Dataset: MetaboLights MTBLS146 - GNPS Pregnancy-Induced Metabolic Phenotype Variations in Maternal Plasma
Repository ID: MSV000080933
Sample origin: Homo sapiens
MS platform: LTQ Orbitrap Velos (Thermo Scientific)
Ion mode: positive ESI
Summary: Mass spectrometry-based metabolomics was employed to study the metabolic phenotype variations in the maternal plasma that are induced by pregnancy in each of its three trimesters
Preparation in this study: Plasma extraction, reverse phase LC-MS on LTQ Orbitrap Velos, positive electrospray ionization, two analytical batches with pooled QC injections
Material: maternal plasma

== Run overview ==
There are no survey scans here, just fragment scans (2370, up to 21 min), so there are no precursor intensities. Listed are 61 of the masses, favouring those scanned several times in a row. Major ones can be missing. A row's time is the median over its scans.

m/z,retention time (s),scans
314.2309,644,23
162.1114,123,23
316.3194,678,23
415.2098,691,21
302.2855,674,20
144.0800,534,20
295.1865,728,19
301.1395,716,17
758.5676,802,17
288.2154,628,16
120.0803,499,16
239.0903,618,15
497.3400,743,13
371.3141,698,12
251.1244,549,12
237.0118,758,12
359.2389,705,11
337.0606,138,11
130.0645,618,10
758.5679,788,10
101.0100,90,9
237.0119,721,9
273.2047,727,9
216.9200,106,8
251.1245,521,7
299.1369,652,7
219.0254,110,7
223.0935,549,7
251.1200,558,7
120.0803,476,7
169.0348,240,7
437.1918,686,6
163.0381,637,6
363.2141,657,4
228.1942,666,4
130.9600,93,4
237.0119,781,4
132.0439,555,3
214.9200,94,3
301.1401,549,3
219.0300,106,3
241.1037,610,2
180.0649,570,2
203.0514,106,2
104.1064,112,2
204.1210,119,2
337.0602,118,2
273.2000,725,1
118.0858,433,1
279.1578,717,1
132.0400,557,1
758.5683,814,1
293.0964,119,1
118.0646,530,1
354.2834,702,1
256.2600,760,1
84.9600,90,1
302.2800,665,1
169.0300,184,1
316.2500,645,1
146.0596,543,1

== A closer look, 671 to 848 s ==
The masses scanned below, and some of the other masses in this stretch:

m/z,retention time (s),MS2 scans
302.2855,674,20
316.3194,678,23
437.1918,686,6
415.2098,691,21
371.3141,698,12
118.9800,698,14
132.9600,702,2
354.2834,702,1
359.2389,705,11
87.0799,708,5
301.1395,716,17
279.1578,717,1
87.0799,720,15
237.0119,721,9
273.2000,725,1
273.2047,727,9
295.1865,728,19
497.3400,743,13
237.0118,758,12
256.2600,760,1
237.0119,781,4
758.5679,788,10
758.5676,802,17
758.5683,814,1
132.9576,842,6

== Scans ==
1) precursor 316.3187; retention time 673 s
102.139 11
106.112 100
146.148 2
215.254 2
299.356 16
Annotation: Tentative composition C19H42NO2+. A better scan would help confirm this. Some main peaks are unassigned, so the spectrum may be mixed.

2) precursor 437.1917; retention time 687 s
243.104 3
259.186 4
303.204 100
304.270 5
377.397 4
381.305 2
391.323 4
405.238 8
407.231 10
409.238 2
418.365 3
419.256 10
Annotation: Tentative composition C24H30NaO6+. This ion alone may not settle the call. Some main peaks are unassigned, so the spectrum may be mixed.

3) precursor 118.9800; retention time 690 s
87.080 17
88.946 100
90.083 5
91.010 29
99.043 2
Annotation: Reads as inorganic or metal-containing ion. A better scan would help confirm this.

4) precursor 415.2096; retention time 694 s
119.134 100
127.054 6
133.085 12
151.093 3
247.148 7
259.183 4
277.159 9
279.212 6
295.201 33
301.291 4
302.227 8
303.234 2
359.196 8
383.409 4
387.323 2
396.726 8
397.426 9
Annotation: Tentative composition C24H31O6+. A better scan would help confirm this. Some main peaks are unassigned, so the spectrum may be mixed.

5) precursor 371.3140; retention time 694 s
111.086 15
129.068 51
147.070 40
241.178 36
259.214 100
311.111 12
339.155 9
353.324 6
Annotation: Tentative composition C22H43O4+. A better scan would help confirm this. Some main peaks are unassigned, so the spectrum may be mixed.

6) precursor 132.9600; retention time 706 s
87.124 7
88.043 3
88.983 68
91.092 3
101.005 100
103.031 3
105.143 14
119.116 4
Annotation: Reads as inorganic or metal-containing ion. A better scan would help confirm this.

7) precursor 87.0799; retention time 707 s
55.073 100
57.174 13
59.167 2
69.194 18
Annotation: Tentative composition C5H11O+. A better scan would help confirm this. Some main peaks are unassigned, so the spectrum may be mixed.

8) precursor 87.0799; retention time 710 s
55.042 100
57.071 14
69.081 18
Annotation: Tentative composition C5H11O+. A better scan would help confirm this. Some main peaks are unassigned, so the spectrum may be mixed.

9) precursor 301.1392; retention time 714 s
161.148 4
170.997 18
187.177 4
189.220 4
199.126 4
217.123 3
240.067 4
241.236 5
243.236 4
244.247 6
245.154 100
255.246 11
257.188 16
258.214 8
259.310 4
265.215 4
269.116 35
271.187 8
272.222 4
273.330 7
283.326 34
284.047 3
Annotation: Tentative composition C16H22NaO4+. This ion alone may not settle the call.
Peaks:
m/z 269.116 C15H18NaO3+ (CH4O lost)

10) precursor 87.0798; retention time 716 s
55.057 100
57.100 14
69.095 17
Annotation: Tentative composition C5H11O+. A better scan would help confirm this. Some main peaks are unassigned, so the spectrum may be mixed.

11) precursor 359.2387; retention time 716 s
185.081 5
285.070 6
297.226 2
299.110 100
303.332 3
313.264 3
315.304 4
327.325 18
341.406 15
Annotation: Reads as siloxane background ion. A better scan would help confirm this.

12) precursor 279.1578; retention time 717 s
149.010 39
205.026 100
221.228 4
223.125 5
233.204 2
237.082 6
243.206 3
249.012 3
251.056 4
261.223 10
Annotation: Ion formula C16H23O4+; adduct and structure open. A better scan would help confirm this. Some main peaks are unassigned, so the spectrum may be mixed.

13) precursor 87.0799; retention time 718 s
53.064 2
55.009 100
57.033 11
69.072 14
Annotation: Ion formula C5H11O+; adduct and structure open. A better scan would help confirm this. Some main peaks are unassigned, so the spectrum may be mixed.

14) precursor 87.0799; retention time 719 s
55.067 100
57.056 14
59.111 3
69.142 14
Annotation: Ion formula C5H11O+; adduct and structure open. A better scan would help confirm this. Some main peaks are unassigned, so the spectrum may be mixed.

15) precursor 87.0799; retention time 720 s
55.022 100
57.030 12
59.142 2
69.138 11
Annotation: Tentative composition C5H11O+. A better scan would help confirm this. Some main peaks are unassigned, so the spectrum may be mixed.

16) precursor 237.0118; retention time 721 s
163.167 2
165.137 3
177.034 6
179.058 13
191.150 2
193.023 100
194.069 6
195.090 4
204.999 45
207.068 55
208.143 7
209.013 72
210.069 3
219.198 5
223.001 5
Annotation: Reads as inorganic or metal-containing ion. A better scan would help confirm this.

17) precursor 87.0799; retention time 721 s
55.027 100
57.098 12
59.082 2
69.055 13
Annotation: Tentative composition C5H11O+. A better scan would help confirm this. Some main peaks are unassigned, so the spectrum may be mixed.

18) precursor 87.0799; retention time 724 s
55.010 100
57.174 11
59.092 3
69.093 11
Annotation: Ion formula C5H11O+; adduct and structure open. A better scan would help confirm this. Some main peaks are unassigned, so the spectrum may be mixed.

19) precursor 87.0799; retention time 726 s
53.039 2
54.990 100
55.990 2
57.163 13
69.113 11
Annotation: Tentative composition C5H11O+. A better scan would help confirm this. Some main peaks are unassigned, so the spectrum may be mixed.

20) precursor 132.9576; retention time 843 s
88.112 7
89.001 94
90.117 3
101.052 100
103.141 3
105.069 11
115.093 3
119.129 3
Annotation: Reads as inorganic or metal-containing ion. A better scan would help confirm this.

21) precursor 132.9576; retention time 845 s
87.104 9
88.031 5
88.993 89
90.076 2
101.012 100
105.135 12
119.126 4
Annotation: Reads as inorganic or metal-containing ion. A better scan would help confirm this.

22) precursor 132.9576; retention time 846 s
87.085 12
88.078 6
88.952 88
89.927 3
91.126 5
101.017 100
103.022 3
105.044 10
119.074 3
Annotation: Reads as inorganic or metal-containing ion. A better scan would help confirm this.

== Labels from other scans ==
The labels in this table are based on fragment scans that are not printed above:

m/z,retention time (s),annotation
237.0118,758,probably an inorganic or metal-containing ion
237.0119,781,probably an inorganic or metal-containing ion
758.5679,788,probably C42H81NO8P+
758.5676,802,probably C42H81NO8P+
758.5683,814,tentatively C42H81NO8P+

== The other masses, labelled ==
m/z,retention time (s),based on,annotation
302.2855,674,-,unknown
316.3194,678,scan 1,tentatively C19H42NO2+ (the spectrum may be mixed)
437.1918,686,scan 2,tentatively C24H30NaO6+ (the spectrum may be mixed)
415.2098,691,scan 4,tentatively C24H31O6+ (the spectrum may be mixed)
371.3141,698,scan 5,tentatively C22H43O4+ (the spectrum may be mixed)
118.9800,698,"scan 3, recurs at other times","probably an inorganic or metal-containing ion (perhaps background, or a peak's tail)"
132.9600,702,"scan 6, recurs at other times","probably an inorganic or metal-containing ion (perhaps background, or a peak's tail)"
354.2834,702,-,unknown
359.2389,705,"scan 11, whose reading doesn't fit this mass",unknown
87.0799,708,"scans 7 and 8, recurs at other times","tentatively C5H11O+ (the spectrum may be mixed) (perhaps background, or a peak's tail)"
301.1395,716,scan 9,tentatively C16H22NaO4+
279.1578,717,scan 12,probably C16H23O4+ (the spectrum may be mixed)
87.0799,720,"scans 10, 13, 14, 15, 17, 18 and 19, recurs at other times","tentatively C5H11O+ (the spectrum may be mixed) (perhaps background, or a peak's tail)"
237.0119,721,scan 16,probably an inorganic or metal-containing ion
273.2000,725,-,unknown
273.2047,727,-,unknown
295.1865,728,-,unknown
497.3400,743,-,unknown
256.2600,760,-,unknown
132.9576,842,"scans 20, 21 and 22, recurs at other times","probably an inorganic or metal-containing ion (perhaps background, or a peak's tail)"